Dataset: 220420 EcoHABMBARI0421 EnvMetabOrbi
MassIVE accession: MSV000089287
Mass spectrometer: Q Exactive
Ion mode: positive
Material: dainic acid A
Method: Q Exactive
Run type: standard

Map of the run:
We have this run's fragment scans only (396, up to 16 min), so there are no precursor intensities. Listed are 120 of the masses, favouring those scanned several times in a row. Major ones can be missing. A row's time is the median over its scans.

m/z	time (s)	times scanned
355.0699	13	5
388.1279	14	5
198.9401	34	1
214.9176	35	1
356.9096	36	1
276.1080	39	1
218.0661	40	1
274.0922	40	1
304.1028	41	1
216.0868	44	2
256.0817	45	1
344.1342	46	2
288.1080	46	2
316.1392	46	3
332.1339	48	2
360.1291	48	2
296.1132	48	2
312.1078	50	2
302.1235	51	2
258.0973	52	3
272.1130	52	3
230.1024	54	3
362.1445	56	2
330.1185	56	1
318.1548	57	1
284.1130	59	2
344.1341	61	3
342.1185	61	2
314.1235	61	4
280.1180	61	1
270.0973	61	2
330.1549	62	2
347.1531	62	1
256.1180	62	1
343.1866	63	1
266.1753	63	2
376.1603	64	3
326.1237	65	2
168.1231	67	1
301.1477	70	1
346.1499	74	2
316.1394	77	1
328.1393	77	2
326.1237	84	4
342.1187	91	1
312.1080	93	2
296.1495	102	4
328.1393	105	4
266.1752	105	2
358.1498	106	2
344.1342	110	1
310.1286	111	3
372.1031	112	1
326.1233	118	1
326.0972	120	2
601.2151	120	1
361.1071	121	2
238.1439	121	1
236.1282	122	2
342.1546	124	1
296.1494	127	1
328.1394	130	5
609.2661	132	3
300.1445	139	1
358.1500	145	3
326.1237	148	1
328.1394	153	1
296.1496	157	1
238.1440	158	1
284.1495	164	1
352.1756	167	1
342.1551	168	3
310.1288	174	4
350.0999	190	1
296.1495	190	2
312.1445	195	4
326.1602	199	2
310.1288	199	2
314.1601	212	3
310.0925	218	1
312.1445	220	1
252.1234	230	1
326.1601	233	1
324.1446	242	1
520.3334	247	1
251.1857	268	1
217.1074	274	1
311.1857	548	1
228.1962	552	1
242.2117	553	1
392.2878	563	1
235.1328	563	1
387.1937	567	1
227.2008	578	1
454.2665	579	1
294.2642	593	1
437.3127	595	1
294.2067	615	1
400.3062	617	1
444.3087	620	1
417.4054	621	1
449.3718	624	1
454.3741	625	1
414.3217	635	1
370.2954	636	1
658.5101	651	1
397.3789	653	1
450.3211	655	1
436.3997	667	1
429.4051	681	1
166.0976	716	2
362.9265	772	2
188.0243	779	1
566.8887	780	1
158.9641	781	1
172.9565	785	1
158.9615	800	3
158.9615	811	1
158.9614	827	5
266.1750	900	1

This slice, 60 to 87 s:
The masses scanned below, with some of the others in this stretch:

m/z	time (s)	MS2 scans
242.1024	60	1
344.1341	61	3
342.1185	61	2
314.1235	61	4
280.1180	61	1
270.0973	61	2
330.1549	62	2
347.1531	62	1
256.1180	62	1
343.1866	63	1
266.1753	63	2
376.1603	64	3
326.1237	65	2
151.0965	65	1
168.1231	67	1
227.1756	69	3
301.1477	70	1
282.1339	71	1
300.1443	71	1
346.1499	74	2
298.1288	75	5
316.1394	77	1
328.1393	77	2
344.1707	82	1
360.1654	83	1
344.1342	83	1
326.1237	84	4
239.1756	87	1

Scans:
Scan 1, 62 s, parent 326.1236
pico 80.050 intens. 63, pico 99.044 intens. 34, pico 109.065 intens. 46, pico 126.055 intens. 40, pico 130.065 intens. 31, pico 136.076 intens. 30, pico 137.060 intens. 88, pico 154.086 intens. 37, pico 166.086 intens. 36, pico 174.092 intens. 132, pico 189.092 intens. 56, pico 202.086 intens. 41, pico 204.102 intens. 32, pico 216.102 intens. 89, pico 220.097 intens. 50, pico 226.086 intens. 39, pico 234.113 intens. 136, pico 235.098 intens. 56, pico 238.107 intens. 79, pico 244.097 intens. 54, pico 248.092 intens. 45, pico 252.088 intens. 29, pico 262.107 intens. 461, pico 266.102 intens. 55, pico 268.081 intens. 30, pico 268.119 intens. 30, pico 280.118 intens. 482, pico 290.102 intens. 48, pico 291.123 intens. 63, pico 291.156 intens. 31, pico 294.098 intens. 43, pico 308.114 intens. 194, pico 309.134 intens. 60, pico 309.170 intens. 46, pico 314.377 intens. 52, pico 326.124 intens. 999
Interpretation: Composition C15H20NO7+; not identified further. Confidence 0.99.
Annotated peaks:
  80.050 C5H6N+
  99.044 C5H7O2+
  109.065 C7H9O+
  126.055 C6H8NO2+
  130.065 C9H8N+ loss of C6H12O7
  136.076 C8H10NO+ loss of C7H10O6
  137.060 C8H9O2+ loss of C7H11NO5
  154.086 C8H12NO2+ loss of C7H8O5
  166.086 C9H12NO2+ loss of C6H8O5
  174.092 C11H12NO+ loss of C4H8O6
  189.092 C12H13O2+ loss of C3H7NO5
  202.086 C12H12NO2+ loss of C3H8O5
  204.102 C12H14NO2+ loss of C3H6O5
  216.102 C13H14NO2+ loss of C2H6O5
  220.097 C12H14NO3+ loss of C3H6O4
  226.086 C14H12NO2+
  234.113 C13H16NO3+ loss of C2H4O4
  235.098 C13H15O4+ loss of C2H5NO3
  238.107 C12H16NO4+ loss of C3H4O3
  244.097 C14H14NO3+
  248.092 C13H14NO4+ loss of C2H6O3
  252.088 C12H14NO5+ loss of C3H6O2
  262.107 C14H16NO4+ loss of CH2O2 + H2O
  268.081 C12H14NO6+ loss of C3H6O
  268.119 C13H18NO5+ loss of C2H2O2
  280.118 C14H18NO5+ loss of CH2O2
  290.102 C15H16NO5+ loss of 2 H2O
  294.098 C14H16NO6+ loss of CH4O
  308.114 C15H18NO6+ loss of H2O
  326.124 C15H20NO7+ precursor

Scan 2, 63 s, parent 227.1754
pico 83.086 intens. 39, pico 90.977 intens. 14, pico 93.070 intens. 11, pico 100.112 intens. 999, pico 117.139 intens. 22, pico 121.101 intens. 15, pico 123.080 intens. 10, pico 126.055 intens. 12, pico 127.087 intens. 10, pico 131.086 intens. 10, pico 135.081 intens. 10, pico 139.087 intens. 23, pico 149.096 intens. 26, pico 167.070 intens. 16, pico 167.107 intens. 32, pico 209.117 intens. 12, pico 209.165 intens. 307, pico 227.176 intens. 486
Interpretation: Composition C12H23N2O2+; not identified further. Confidence 1.00.
Annotated peaks:
  100.112 C6H14N+ loss of C6H9NO2
  209.165 C12H21N2O+ loss of H2O
  227.176 C12H23N2O2+ precursor

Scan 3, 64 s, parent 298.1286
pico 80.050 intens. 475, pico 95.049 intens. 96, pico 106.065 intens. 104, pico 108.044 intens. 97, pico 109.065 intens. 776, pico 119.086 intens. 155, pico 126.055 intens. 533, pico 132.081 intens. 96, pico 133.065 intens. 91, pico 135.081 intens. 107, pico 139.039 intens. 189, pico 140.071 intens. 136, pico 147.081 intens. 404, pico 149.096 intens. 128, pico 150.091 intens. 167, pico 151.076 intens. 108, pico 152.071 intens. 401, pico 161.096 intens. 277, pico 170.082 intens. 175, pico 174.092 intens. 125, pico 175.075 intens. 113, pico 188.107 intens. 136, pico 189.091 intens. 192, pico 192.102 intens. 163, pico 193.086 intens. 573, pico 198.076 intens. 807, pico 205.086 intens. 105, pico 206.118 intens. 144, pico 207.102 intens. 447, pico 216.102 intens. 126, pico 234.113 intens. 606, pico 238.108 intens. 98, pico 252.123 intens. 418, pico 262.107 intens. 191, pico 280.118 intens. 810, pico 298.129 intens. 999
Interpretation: Composition C14H20NO6+; not identified further. Confidence 0.99.
Annotated peaks:
  80.050 C5H6N+
  95.049 C6H7O+
  106.065 C7H8N+ loss of C7H12O6
  108.044 C6H6NO+ loss of C8H14O5
  109.065 C7H9O+ loss of C7H11NO5
  119.086 C9H11+ loss of C5H9NO6
  126.055 C6H8NO2+ loss of C8H12O4
  132.081 C9H10N+ loss of C5H10O6
  133.065 C9H9O+ loss of C5H11NO5
  135.081 C9H11O+ loss of C5H9NO5
  139.039 C7H7O3+ loss of C7H13NO3
  140.071 C7H10NO2+ loss of C7H10O4
  147.081 C10H11O+ loss of C4H9NO5
  149.096 C10H13O+ loss of C4H7NO5
  150.091 C9H12NO+ loss of C5H8O5
  151.076 C9H11O2+ loss of C5H9NO4
  152.071 C8H10NO2+ loss of C6H10O4
  161.096 C11H13O+ loss of C3H7NO5
  170.082 C8H12NO3+ loss of C6H8O3
  174.092 C11H12NO+ loss of C3H8O5
  175.075 C11H11O2+ loss of C3H9NO4
  188.107 C12H14NO+ loss of C2H6O5
  189.091 C12H13O2+ loss of C2H7NO4
  192.102 C11H14NO2+ loss of C3H6O4
  193.086 C11H13O3+ loss of C3H7NO3
  198.076 C9H12NO4+ loss of C5H8O2
  205.086 C12H13O3+ loss of C2H7NO3
  206.118 C12H16NO2+ loss of C2H4O4
  207.102 C12H15O3+ loss of C2H5NO3
  216.102 C13H14NO2+
  234.113 C13H16NO3+ loss of CH2O2 + H2O
  238.108 C12H16NO4+ loss of C2H4O2
  252.123 C13H18NO4+ loss of CH2O2
  262.107 C14H16NO4+ loss of 2 H2O
  280.118 C14H18NO5+ loss of H2O
  298.129 C14H20NO6+ precursor

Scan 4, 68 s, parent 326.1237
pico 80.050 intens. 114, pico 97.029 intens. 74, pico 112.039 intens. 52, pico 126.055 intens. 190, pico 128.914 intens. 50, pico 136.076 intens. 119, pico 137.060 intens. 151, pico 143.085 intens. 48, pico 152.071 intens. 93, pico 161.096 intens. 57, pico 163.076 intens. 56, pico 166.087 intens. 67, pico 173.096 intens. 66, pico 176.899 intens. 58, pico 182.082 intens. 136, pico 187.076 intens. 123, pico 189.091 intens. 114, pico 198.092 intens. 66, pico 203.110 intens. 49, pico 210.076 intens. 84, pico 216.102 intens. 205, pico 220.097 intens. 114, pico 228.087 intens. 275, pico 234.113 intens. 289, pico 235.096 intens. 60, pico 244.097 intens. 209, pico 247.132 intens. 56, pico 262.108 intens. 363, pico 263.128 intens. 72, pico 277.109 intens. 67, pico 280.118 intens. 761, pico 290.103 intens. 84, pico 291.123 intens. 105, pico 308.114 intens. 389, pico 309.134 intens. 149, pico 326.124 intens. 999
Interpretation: Composition C15H20NO7+; not identified further. Confidence 1.00.
Annotated peaks:
  80.050 C5H6N+
  97.029 C5H5O2+
  112.039 C5H6NO2+
  126.055 C6H8NO2+
  136.076 C8H10NO+ loss of C7H10O6
  137.060 C8H9O2+ loss of C7H11NO5
  143.085 C11H11+ loss of C4H9NO7
  152.071 C8H10NO2+ loss of C7H10O5
  161.096 C11H13O+ loss of C4H7NO6
  163.076 C10H11O2+ loss of C5H9NO5
  166.087 C9H12NO2+ loss of C6H8O5
  173.096 C12H13O+ loss of C3H7NO6
  182.082 C9H12NO3+ loss of C6H8O4
  187.076 C12H11O2+ loss of C3H9NO5
  189.091 C12H13O2+ loss of C3H7NO5
  198.092 C13H12NO+
  210.076 C10H12NO4+ loss of C5H8O3
  216.102 C13H14NO2+ loss of C2H6O5
  220.097 C12H14NO3+ loss of C3H6O4
  228.087 C10H14NO5+ loss of C5H6O2
  234.113 C13H16NO3+ loss of C2H4O4
  235.096 C13H15O4+ loss of C2H5NO3
  244.097 C14H14NO3+
  262.108 C14H16NO4+ loss of CH2O2 + H2O
  280.118 C14H18NO5+ loss of CH2O2
  290.103 C15H16NO5+ loss of 2 H2O
  308.114 C15H18NO6+ loss of H2O
  326.124 C15H20NO7+ precursor

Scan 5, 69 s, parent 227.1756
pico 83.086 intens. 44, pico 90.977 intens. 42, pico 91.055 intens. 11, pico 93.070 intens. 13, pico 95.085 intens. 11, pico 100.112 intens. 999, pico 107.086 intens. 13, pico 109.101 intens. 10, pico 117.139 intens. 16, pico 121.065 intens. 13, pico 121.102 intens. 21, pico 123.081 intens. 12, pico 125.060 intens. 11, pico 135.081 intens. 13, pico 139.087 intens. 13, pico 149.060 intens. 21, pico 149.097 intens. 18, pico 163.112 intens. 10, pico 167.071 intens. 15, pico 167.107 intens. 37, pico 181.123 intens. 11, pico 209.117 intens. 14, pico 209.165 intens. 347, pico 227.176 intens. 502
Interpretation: Composition C12H23N2O2+; not identified further. Confidence 1.00.
Annotated peaks:
  83.086 C6H11+ loss of C6H12N2O2
  100.112 C6H14N+ loss of C6H9NO2
  209.165 C12H21N2O+ loss of H2O
  227.176 C12H23N2O2+ precursor

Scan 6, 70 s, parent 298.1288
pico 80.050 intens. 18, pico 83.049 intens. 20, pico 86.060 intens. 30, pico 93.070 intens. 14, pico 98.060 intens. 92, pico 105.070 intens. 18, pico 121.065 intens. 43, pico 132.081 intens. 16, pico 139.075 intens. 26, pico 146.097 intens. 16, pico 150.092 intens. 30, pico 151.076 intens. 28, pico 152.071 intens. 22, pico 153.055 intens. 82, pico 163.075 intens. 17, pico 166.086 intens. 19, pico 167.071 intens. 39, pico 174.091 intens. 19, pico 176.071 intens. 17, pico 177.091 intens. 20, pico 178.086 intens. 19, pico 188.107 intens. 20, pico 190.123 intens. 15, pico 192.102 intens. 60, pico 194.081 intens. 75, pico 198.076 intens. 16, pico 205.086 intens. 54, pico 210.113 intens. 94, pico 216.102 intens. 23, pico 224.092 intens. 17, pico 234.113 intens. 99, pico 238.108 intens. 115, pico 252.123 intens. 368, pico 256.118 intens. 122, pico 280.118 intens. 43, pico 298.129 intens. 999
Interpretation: Tentative composition C14H20NO6+. Confidence 0.59.
Annotated peaks:
  80.050 C5H6N+
  83.049 C5H7O+
  86.060 C4H8NO+
  98.060 C5H8NO+
  105.070 C8H9+ loss of C6H11NO6
  121.065 C8H9O+ loss of C6H11NO5
  132.081 C9H10N+ loss of C5H10O6
  139.075 C8H11O2+ loss of C6H9NO4
  146.097 C10H12N+ loss of C4H8O6
  150.092 C9H12NO+ loss of C5H8O5
  151.076 C9H11O2+ loss of C5H9NO4
  152.071 C8H10NO2+ loss of C6H10O4
  153.055 C8H9O3+ loss of C6H11NO3
  163.075 C10H11O2+ loss of C4H9NO4
  166.086 C9H12NO2+ loss of C5H8O4
  167.071 C9H11O3+ loss of C5H9NO3
  174.091 C11H12NO+ loss of C3H8O5
  176.071 C10H10NO2+ loss of C4H10O4
  177.091 C11H13O2+ loss of C3H7NO4
  178.086 C10H12NO2+ loss of C4H8O4
  188.107 C12H14NO+ loss of C2H6O5
  190.123 C12H16NO+ loss of C2H4O5
  192.102 C11H14NO2+ loss of C3H6O4
  194.081 C10H12NO3+ loss of C4H8O3
  198.076 C9H12NO4+ loss of C5H8O2
  205.086 C12H13O3+ loss of C2H7NO3
  210.113 C11H16NO3+ loss of C3H4O3
  216.102 C13H14NO2+
  224.092 C11H14NO4+ loss of C3H6O2
  234.113 C13H16NO3+ loss of CH2O2 + H2O
  238.108 C12H16NO4+ loss of C2H4O2
  252.123 C13H18NO4+ loss of CH2O2
  256.118 C12H18NO5+ loss of C2H2O
  280.118 C14H18NO5+ loss of H2O
  298.129 C14H20NO6+ precursor

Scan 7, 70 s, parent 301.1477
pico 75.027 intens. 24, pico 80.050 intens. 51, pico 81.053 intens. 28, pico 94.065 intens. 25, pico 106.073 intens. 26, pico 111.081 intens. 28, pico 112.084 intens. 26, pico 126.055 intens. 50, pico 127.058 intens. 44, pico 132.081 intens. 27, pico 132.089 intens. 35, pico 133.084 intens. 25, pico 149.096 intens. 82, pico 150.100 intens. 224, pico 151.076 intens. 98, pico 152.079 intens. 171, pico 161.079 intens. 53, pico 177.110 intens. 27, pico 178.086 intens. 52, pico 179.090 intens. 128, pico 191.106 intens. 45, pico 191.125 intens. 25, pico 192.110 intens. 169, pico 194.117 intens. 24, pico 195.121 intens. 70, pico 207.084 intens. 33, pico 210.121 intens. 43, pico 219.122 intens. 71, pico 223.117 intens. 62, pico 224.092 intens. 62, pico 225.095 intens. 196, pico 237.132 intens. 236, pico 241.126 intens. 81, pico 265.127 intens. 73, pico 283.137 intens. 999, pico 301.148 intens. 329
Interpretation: Composition C14H22NO6+; not identified further. What was isolated is the M+1 isotope of that ion.

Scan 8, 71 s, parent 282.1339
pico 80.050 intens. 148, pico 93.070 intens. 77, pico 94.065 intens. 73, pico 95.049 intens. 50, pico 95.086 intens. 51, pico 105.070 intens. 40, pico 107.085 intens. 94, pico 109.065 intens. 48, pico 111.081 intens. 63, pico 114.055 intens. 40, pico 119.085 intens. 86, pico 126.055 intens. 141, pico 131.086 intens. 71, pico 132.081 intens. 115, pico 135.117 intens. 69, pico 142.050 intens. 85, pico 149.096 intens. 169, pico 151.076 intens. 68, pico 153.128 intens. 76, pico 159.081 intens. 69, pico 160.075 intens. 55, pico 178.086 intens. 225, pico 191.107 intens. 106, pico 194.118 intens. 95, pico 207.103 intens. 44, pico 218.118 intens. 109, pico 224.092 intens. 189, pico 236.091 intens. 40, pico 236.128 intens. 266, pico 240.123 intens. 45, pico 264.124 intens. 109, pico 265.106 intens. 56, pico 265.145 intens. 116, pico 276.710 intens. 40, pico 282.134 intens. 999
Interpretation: Composition C14H20NO5+; not identified further. Confidence 1.00.
Annotated peaks:
  80.050 C5H6N+
  93.070 C7H9+ loss of C7H11NO5
  94.065 C6H8N+ loss of C8H12O5
  95.049 C6H7O+ loss of C8H13NO4
  95.086 C7H11+ loss of C7H9NO5
  105.070 C8H9+ loss of C6H11NO5
  107.085 C8H11+ loss of C6H9NO5
  109.065 C7H9O+ loss of C7H11NO4
  111.081 C7H11O+ loss of C7H9NO4
  114.055 C5H8NO2+ loss of C9H12O3
  119.085 C9H11+ loss of C5H9NO5
  126.055 C6H8NO2+ loss of C8H12O3
  131.086 C10H11+ loss of C4H9NO5
  132.081 C9H10N+ loss of C5H10O5
  135.117 C10H15+ loss of C4H5NO5
  142.050 C6H8NO3+ loss of C8H12O2
  149.096 C10H13O+ loss of C4H7NO4
  151.076 C9H11O2+ loss of C5H9NO3
  153.128 C10H17O+ loss of C4H3NO4
  159.081 C11H11O+ loss of C3H9NO4
  160.075 C10H10NO+ loss of C4H10O4
  178.086 C10H12NO2+ loss of C4H8O3
  191.107 C12H15O2+ loss of C2H5NO3
  194.118 C11H16NO2+ loss of C3H4O3
  218.118 C13H16NO2+ loss of CH2O2 + H2O
  224.092 C11H14NO4+ loss of C3H6O
  236.091 C12H14NO4+ loss of C2H6O
  236.128 C13H18NO3+ loss of CH2O2
  240.123 C12H18NO4+ loss of C2H2O
  264.124 C14H18NO4+ loss of H2O
  282.134 C14H20NO5+ precursor

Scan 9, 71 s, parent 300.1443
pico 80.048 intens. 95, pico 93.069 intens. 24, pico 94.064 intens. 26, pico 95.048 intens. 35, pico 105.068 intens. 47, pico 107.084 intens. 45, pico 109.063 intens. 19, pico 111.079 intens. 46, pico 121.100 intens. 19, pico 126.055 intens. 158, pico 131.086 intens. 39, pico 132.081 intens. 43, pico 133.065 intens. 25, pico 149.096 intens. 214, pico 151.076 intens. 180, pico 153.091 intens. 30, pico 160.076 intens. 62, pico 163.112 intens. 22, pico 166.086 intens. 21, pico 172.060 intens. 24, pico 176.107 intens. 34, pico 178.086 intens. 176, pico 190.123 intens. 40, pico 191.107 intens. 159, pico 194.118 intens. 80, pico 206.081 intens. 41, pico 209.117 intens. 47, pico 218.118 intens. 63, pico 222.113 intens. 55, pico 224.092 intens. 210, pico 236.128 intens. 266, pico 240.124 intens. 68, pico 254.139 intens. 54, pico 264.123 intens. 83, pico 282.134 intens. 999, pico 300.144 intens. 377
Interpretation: Composition C14H22NO6+; not identified further. Confidence 1.00.
Annotated peaks:
  126.055 C6H8NO2+ loss of C8H14O4
  132.081 C9H10N+ loss of C5H12O6
  149.096 C10H13O+ loss of C4H9NO5
  151.076 C9H11O2+ loss of C5H11NO4
  160.076 C10H10NO+
  178.086 C10H12NO2+ loss of C4H10O4
  190.123 C12H16NO+ loss of C2H6O5
  191.107 C12H15O2+ loss of C2H7NO4
  194.118 C11H16NO2+ loss of C3H6O4
  206.081 C11H12NO3+
  209.117 C12H17O3+ loss of C2H5NO3
  218.118 C13H16NO2+
  222.113 C12H16NO3+ loss of C2H6O3
  224.092 C11H14NO4+ loss of C3H8O2
  236.128 C13H18NO3+ loss of CH2O2 + H2O
  240.124 C12H18NO4+ loss of C2H4O2
  254.139 C13H20NO4+ loss of CH2O2
  264.123 C14H18NO4+ loss of 2 H2O
  282.134 C14H20NO5+ loss of H2O
  300.144 C14H22NO6+ precursor

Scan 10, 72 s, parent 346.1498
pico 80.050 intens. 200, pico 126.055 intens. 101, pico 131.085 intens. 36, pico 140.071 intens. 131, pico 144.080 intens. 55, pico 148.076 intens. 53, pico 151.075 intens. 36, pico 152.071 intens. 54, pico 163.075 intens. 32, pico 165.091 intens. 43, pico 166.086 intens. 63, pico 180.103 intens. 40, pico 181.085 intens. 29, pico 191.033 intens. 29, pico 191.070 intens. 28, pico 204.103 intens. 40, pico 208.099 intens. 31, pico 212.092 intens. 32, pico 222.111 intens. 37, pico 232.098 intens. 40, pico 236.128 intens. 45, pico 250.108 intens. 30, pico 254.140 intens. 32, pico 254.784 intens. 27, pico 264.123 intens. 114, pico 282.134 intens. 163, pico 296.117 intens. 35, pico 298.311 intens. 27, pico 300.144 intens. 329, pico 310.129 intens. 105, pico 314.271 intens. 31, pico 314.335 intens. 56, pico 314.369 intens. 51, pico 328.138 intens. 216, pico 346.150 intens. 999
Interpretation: Likely formula C15H23NO8 ([M+H]+, ion C15H24NO8+). Confidence 0.92.
Annotated peaks:
  80.050 C5H6N+
  126.055 C6H8NO2+
  140.071 C7H10NO2+
  144.080 C10H10N+
  148.076 C9H10NO+ loss of C6H14O7
  151.075 C9H11O2+ loss of C6H13NO6
  152.071 C8H10NO2+ loss of C7H14O6
  163.075 C10H11O2+ loss of C5H13NO6
  165.091 C10H13O2+ loss of C5H11NO6
  166.086 C9H12NO2+ loss of C6H12O6
  180.103 C10H14NO2+ loss of C5H10O6
  181.085 C10H13O3+ loss of C5H11NO5
  204.103 C12H14NO2+
  212.092 C10H14NO4+ loss of C5H10O4
  236.128 C13H18NO3+ loss of C2H6O5
  250.108 C13H16NO4+
  264.123 C14H18NO4+
  282.134 C14H20NO5+ loss of CH2O2 + H2O
  300.144 C14H22NO6+ loss of CH2O2
  310.129 C15H20NO6+ loss of 2 H2O
  346.150 C15H24NO8+ precursor

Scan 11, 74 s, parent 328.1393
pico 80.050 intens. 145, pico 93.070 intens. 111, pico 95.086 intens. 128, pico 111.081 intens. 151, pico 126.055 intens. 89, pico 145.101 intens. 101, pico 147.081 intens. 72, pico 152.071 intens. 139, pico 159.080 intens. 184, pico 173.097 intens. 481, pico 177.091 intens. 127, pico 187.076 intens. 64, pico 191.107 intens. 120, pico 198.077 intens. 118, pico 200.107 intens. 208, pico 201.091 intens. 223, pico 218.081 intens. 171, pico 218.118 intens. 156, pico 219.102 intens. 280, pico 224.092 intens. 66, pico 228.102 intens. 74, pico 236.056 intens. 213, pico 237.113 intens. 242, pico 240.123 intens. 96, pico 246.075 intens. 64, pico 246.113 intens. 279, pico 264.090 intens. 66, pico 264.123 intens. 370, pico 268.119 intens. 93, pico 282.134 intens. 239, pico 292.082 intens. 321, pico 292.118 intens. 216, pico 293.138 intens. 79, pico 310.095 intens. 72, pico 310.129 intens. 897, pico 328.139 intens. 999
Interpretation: Elutes with scan 10, and the two masses fit one molecule, C15H23NO8, as [M+H]+ there and [M+H-H2O]+ here. That would make the ion C15H22NO7+.
Annotated peaks:
  80.050 C5H6N+
  93.070 C7H9+
  95.086 C7H11+
  111.081 C7H11O+
  126.055 C6H8NO2+
  145.101 C11H13+ loss of C4H9NO7
  147.081 C10H11O+ loss of C5H11NO6
  152.071 C8H10NO2+ loss of C7H12O5
  159.080 C11H11O+ loss of C4H11NO6
  173.097 C12H13O+ loss of C3H9NO6
  177.091 C11H13O2+ loss of C4H9NO5
  187.076 C12H11O2+
  191.107 C12H15O2+ loss of C3H7NO5
  198.077 C9H12NO4+ loss of C6H10O3
  200.107 C13H14NO+
  201.091 C13H13O2+
  218.081 C12H12NO3+
  218.118 C13H16NO2+ loss of C2H6O5
  219.102 C13H15O3+ loss of C2H7NO4
  224.092 C11H14NO4+ loss of C4H8O3
  228.102 C14H14NO2+
  237.113 C13H17O4+ loss of C2H5NO3
  240.123 C12H18NO4+ loss of C3H4O3
  246.113 C14H16NO3+
  264.123 C14H18NO4+ loss of CH2O2 + H2O
  268.119 C13H18NO5+ loss of C2H4O2
  282.134 C14H20NO5+ loss of CH2O2
  292.118 C15H18NO5+ loss of 2 H2O
  310.129 C15H20NO6+ loss of H2O
  328.139 C15H22NO7+ precursor

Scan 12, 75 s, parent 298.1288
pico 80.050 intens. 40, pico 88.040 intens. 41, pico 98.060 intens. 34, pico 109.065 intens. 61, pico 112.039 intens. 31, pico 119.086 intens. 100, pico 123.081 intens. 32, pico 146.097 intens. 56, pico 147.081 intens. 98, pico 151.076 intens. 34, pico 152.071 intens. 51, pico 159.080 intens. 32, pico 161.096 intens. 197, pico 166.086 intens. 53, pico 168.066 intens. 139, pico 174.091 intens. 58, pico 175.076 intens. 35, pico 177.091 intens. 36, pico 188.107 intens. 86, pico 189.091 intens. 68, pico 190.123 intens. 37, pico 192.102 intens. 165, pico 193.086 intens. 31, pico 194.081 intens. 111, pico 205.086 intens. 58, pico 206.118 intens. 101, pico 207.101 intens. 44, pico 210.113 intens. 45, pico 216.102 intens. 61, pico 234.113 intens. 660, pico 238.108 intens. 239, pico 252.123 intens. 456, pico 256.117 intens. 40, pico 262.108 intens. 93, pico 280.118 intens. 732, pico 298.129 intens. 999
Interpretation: Composition C14H20NO6+; not identified further. Confidence 0.99. Class: Carboxylic acids and derivatives.
Annotated peaks:
  80.050 C5H6N+
  88.040 C3H6NO2+
  98.060 C5H8NO+
  109.065 C7H9O+ loss of C7H11NO5
  112.039 C5H6NO2+ loss of C9H14O4
  119.086 C9H11+ loss of C5H9NO6
  123.081 C8H11O+ loss of C6H9NO5
  146.097 C10H12N+ loss of C4H8O6
  147.081 C10H11O+ loss of C4H9NO5
  151.076 C9H11O2+ loss of C5H9NO4
  152.071 C8H10NO2+ loss of C6H10O4
  159.080 C11H11O+ loss of C3H9NO5
  161.096 C11H13O+ loss of C3H7NO5
  166.086 C9H12NO2+ loss of C5H8O4
  168.066 C8H10NO3+ loss of C6H10O3
  174.091 C11H12NO+ loss of C3H8O5
  175.076 C11H11O2+ loss of C3H9NO4
  177.091 C11H13O2+ loss of C3H7NO4
  188.107 C12H14NO+ loss of C2H6O5
  189.091 C12H13O2+ loss of C2H7NO4
  190.123 C12H16NO+ loss of C2H4O5
  192.102 C11H14NO2+ loss of C3H6O4
  193.086 C11H13O3+ loss of C3H7NO3
  194.081 C10H12NO3+ loss of C4H8O3
  205.086 C12H13O3+ loss of C2H7NO3
  206.118 C12H16NO2+ loss of C2H4O4
  207.101 C12H15O3+ loss of C2H5NO3
  210.113 C11H16NO3+ loss of C3H4O3
  216.102 C13H14NO2+
  234.113 C13H16NO3+ loss of CH2O2 + H2O
  238.108 C12H16NO4+ loss of C2H4O2
  252.123 C13H18NO4+ loss of CH2O2
  256.117 C12H18NO5+ loss of C2H2O
  262.108 C14H16NO4+ loss of 2 H2O
  280.118 C14H18NO5+ loss of H2O
  298.129 C14H20NO6+ precursor

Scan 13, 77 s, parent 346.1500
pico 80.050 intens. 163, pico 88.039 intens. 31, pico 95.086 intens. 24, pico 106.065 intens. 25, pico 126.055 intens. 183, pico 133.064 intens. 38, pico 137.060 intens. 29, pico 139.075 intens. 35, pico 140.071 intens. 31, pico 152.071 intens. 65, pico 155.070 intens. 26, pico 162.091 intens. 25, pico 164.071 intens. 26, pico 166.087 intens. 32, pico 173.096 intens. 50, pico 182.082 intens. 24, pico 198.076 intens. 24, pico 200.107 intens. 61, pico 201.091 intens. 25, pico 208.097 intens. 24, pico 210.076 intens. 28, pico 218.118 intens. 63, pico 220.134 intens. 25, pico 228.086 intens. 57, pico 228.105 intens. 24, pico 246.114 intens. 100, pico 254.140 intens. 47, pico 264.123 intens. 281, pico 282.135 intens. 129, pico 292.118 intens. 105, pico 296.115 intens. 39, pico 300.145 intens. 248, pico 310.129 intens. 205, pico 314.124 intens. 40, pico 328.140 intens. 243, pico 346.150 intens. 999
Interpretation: Composition C15H24NO8+; not identified further. Confidence 0.99.
Annotated peaks:
  80.050 C5H6N+
  88.039 C3H6NO2+
  95.086 C7H11+
  106.065 C7H8N+
  126.055 C6H8NO2+
  133.064 C9H9O+
  137.060 C8H9O2+
  139.075 C8H11O2+
  140.071 C7H10NO2+
  152.071 C8H10NO2+ loss of C7H14O6
  155.070 C8H11O3+ loss of C7H13NO5
  162.091 C10H12NO+ loss of C5H12O7
  164.071 C9H10NO2+ loss of C6H14O6
  166.087 C9H12NO2+ loss of C6H12O6
  173.096 C12H13O+
  182.082 C9H12NO3+ loss of C6H12O5
  198.076 C9H12NO4+ loss of C6H12O4
  200.107 C13H14NO+
  201.091 C13H13O2+
  208.097 C11H14NO3+ loss of C4H10O5
  210.076 C10H12NO4+ loss of C5H12O4
  218.118 C13H16NO2+
  220.134 C13H18NO2+ loss of C2H6O6
  228.086 C10H14NO5+ loss of C5H10O3
  246.114 C14H16NO3+
  254.140 C13H20NO4+ loss of C2H4O4
  264.123 C14H18NO4+
  282.135 C14H20NO5+ loss of CH2O2 + H2O
  292.118 C15H18NO5+ loss of 3 H2O
  300.145 C14H22NO6+ loss of CH2O2
  310.129 C15H20NO6+ loss of 2 H2O
  314.124 C14H20NO7+ loss of CH4O
  328.140 C15H22NO7+ loss of H2O
  346.150 C15H24NO8+ precursor

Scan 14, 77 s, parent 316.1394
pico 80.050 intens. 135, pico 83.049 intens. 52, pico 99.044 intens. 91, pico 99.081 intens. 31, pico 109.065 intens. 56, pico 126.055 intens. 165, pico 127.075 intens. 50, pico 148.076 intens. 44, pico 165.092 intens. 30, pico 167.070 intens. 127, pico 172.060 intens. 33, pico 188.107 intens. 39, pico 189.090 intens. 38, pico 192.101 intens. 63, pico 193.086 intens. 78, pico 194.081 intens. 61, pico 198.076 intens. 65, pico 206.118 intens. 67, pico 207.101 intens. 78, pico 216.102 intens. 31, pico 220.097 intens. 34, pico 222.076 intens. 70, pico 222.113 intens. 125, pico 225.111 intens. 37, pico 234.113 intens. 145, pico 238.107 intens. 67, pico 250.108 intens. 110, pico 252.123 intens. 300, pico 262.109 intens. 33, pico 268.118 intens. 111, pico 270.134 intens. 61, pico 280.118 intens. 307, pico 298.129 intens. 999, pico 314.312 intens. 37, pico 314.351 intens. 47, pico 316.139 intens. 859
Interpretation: Likely formula C14H21NO7 ([M+H]+, ion C14H22NO7+). Confidence 0.84.
Annotated peaks:
  80.050 C5H6N+
  83.049 C5H7O+
  99.044 C5H7O2+
  109.065 C7H9O+
  126.055 C6H8NO2+ loss of C8H14O5
  127.075 C7H11O2+ loss of C7H11NO5
  148.076 C9H10NO+ loss of C5H12O6
  167.070 C9H11O3+ loss of C5H11NO4
  192.101 C11H14NO2+ loss of C3H8O5
  193.086 C11H13O3+ loss of C3H9NO4
  194.081 C10H12NO3+ loss of C4H10O4
  198.076 C9H12NO4+ loss of C5H10O3
  206.118 C12H16NO2+ loss of C2H6O5
  207.101 C12H15O3+ loss of C2H7NO4
  222.076 C11H12NO4+
  222.113 C12H16NO3+ loss of C2H6O4
  234.113 C13H16NO3+
  238.107 C12H16NO4+ loss of C2H6O3
  250.108 C13H16NO4+
  252.123 C13H18NO4+ loss of CH2O2 + H2O
  268.118 C13H18NO5+ loss of CH4O2
  270.134 C13H20NO5+ loss of CH2O2
  280.118 C14H18NO5+ loss of 2 H2O
  298.129 C14H20NO6+ loss of H2O
  316.139 C14H22NO7+ precursor

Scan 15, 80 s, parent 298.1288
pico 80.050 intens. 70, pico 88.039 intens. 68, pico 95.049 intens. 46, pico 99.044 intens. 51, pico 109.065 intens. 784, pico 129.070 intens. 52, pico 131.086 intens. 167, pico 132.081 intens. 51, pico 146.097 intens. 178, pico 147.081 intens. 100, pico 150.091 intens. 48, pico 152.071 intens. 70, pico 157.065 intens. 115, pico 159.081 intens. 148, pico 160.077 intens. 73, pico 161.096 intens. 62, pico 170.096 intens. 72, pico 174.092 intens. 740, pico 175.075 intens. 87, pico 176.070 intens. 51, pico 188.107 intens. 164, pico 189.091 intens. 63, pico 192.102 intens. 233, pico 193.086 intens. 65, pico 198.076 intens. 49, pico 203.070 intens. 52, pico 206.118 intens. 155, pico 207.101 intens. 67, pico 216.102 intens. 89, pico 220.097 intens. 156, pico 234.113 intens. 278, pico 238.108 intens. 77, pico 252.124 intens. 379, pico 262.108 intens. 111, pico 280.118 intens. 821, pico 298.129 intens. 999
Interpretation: Composition C14H20NO6+; not identified further. Confidence 1.00. Class: Carboxylic acids and derivatives.
Annotated peaks:
  80.050 C5H6N+
  88.039 C3H6NO2+
  95.049 C6H7O+
  99.044 C5H7O2+ loss of C9H13NO4
  109.065 C7H9O+ loss of C7H11NO5
  129.070 C10H9+ loss of C4H11NO6
  131.086 C10H11+ loss of C4H9NO6
  132.081 C9H10N+ loss of C5H10O6
  146.097 C10H12N+ loss of C4H8O6
  147.081 C10H11O+ loss of C4H9NO5
  150.091 C9H12NO+ loss of C5H8O5
  152.071 C8H10NO2+ loss of C6H10O4
  157.065 C11H9O+
  159.081 C11H11O+ loss of C3H9NO5
  160.077 C10H10NO+ loss of C4H10O5
  161.096 C11H13O+ loss of C3H7NO5
  170.096 C12H12N+
  174.092 C11H12NO+ loss of C3H8O5
  175.075 C11H11O2+ loss of C3H9NO4
  176.070 C10H10NO2+ loss of C4H10O4
  188.107 C12H14NO+ loss of C2H6O5
  189.091 C12H13O2+ loss of C2H7NO4
  192.102 C11H14NO2+ loss of C3H6O4
  193.086 C11H13O3+ loss of C3H7NO3
  198.076 C9H12NO4+ loss of C5H8O2
  203.070 C12H11O3+
  206.118 C12H16NO2+ loss of C2H4O4
  207.101 C12H15O3+ loss of C2H5NO3
  216.102 C13H14NO2+
  220.097 C12H14NO3+ loss of C2H6O3
  234.113 C13H16NO3+ loss of CH2O2 + H2O
  238.108 C12H16NO4+ loss of C2H4O2
  252.124 C13H18NO4+ loss of CH2O2
  262.108 C14H16NO4+ loss of 2 H2O
  280.118 C14H18NO5+ loss of H2O
  298.129 C14H20NO6+ precursor

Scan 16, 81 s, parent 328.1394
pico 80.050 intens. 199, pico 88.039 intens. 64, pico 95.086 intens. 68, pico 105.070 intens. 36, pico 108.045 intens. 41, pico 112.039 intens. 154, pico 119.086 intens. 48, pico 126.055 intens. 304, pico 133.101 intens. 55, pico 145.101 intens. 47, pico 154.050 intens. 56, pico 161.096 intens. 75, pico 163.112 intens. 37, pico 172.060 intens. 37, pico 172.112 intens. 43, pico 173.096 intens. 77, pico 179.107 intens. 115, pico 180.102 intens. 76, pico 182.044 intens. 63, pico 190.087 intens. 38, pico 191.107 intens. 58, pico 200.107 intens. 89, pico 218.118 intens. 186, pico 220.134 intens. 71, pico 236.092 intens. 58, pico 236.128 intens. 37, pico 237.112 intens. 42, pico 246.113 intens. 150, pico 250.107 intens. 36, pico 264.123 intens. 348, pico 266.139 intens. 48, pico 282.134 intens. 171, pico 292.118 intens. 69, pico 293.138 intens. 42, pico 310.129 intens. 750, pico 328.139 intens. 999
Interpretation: Appears at about the same time as scan 10, and together they fit one molecule, C15H23NO8, as [M+H]+ there and [M+H-H2O]+ here. The ion is then C15H22NO7+.
Annotated peaks:
  80.050 C5H6N+
  88.039 C3H6NO2+
  95.086 C7H11+
  105.070 C8H9+
  108.045 C6H6NO+
  112.039 C5H6NO2+
  119.086 C9H11+
  126.055 C6H8NO2+
  133.101 C10H13+ loss of C5H9NO7
  145.101 C11H13+ loss of C4H9NO7
  154.050 C7H8NO3+ loss of C8H14O4
  161.096 C11H13O+ loss of C4H9NO6
  163.112 C11H15O+ loss of C4H7NO6
  172.060 C7H10NO4+ loss of C8H12O3
  172.112 C12H14N+ loss of C3H8O7
  173.096 C12H13O+ loss of C3H9NO6
  179.107 C11H15O2+ loss of C4H7NO5
  180.102 C10H14NO2+ loss of C5H8O5
  182.044 C8H8NO4+ loss of C7H14O3
  190.087 C11H12NO2+ loss of C4H10O5
  191.107 C12H15O2+ loss of C3H7NO5
  200.107 C13H14NO+
  218.118 C13H16NO2+ loss of C2H6O5
  220.134 C13H18NO2+ loss of C2H4O5
  236.092 C12H14NO4+ loss of C3H8O3
  236.128 C13H18NO3+ loss of C2H4O4
  237.112 C13H17O4+ loss of C2H5NO3
  246.113 C14H16NO3+
  250.107 C13H16NO4+ loss of C2H6O3
  264.123 C14H18NO4+ loss of CH2O2 + H2O
  266.139 C14H20NO4+ loss of CH2O3
  282.134 C14H20NO5+ loss of CH2O2
  292.118 C15H18NO5+ loss of 2 H2O
  310.129 C15H20NO6+ loss of H2O
  328.139 C15H22NO7+ precursor

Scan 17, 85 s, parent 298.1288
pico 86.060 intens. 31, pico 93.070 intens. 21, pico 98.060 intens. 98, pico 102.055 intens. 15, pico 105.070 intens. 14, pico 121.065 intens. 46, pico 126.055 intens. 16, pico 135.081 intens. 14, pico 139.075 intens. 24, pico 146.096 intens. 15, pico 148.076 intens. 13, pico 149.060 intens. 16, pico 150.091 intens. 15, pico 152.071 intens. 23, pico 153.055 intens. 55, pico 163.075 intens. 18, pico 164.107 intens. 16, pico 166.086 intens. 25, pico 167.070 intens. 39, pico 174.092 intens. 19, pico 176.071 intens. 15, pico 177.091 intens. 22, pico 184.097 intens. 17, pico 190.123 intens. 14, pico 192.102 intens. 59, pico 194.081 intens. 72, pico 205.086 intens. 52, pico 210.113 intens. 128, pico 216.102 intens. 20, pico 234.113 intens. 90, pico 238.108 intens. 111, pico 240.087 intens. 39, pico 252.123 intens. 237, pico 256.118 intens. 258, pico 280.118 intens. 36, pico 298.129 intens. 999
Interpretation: Tentative composition C14H20NO6+. Confidence 0.59.
Annotated peaks:
  86.060 C4H8NO+
  93.070 C7H9+
  98.060 C5H8NO+
  102.055 C4H8NO2+ loss of C10H12O4
  105.070 C8H9+ loss of C6H11NO6
  121.065 C8H9O+ loss of C6H11NO5
  126.055 C6H8NO2+ loss of C8H12O4
  135.081 C9H11O+ loss of C5H9NO5
  139.075 C8H11O2+ loss of C6H9NO4
  146.096 C10H12N+ loss of C4H8O6
  148.076 C9H10NO+ loss of C5H10O5
  149.060 C9H9O2+ loss of C5H11NO4
  150.091 C9H12NO+ loss of C5H8O5
  152.071 C8H10NO2+ loss of C6H10O4
  153.055 C8H9O3+ loss of C6H11NO3
  163.075 C10H11O2+ loss of C4H9NO4
  164.107 C10H14NO+ loss of C4H6O5
  166.086 C9H12NO2+ loss of C5H8O4
  167.070 C9H11O3+ loss of C5H9NO3
  174.092 C11H12NO+ loss of C3H8O5
  176.071 C10H10NO2+ loss of C4H10O4
  177.091 C11H13O2+ loss of C3H7NO4
  184.097 C9H14NO3+ loss of C5H6O3
  190.123 C12H16NO+ loss of C2H4O5
  192.102 C11H14NO2+ loss of C3H6O4
  194.081 C10H12NO3+ loss of C4H8O3
  205.086 C12H13O3+ loss of C2H7NO3
  210.113 C11H16NO3+ loss of C3H4O3
  216.102 C13H14NO2+
  234.113 C13H16NO3+ loss of CH2O2 + H2O
  238.108 C12H16NO4+ loss of C2H4O2
  240.087 C11H14NO5+ loss of C3H6O
  252.123 C13H18NO4+ loss of CH2O2
  256.118 C12H18NO5+ loss of C2H2O
  280.118 C14H18NO5+ loss of H2O
  298.129 C14H20NO6+ precursor

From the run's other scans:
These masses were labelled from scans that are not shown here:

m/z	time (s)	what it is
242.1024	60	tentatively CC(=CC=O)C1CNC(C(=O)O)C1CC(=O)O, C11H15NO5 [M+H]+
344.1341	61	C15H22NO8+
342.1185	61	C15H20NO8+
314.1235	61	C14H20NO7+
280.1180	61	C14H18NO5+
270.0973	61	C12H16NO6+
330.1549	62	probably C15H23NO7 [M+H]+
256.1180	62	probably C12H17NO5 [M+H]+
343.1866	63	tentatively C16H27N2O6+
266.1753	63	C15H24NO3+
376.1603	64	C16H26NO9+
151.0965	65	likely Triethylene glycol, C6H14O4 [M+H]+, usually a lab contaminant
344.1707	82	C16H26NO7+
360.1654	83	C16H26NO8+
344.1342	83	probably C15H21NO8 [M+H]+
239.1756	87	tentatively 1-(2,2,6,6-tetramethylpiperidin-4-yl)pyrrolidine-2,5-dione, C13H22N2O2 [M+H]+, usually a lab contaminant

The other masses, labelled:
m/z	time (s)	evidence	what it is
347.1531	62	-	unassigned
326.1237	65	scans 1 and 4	C15H20NO7+
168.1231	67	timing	probably [M+NH4]+ of the molecule that gives 151.0965 (likely Triethylene glycol), usually a lab contaminant
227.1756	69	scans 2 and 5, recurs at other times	C12H23N2O2+ (perhaps background, or a peak's tail)
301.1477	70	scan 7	perhaps an isotope peak of C14H22NO6+
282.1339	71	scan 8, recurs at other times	C14H20NO5+ (perhaps background, or a peak's tail)
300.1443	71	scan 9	C14H22NO6+
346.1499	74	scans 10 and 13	probably C15H23NO8 [M+H]+
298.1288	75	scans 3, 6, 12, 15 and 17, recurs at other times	C14H20NO6+ (perhaps background, or a peak's tail)
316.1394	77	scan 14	probably C14H21NO7 [M+H]+
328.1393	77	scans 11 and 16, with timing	probably [M+H-H2O]+ of the molecule that gives 346.1499 (C15H23NO8)
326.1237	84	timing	probably [M+H-H2O]+ of the molecule that gives 344.1342 (C15H21NO8)

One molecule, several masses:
- At 65 s, 2 masses probably come from one molecule, likely Triethylene glycol (C6H14O4), usually a lab contaminant: 151.0965 [M+H]+ and 168.1231 [M+NH4]+.
- At 74 s, 2 masses probably come from one molecule, C15H23NO8: 346.1499 [M+H]+ and 328.1393 [M+H-H2O]+.
- At 83 s, 2 masses probably come from one molecule, C15H21NO8: 344.1342 [M+H]+ and 326.1237 [M+H-H2O]+.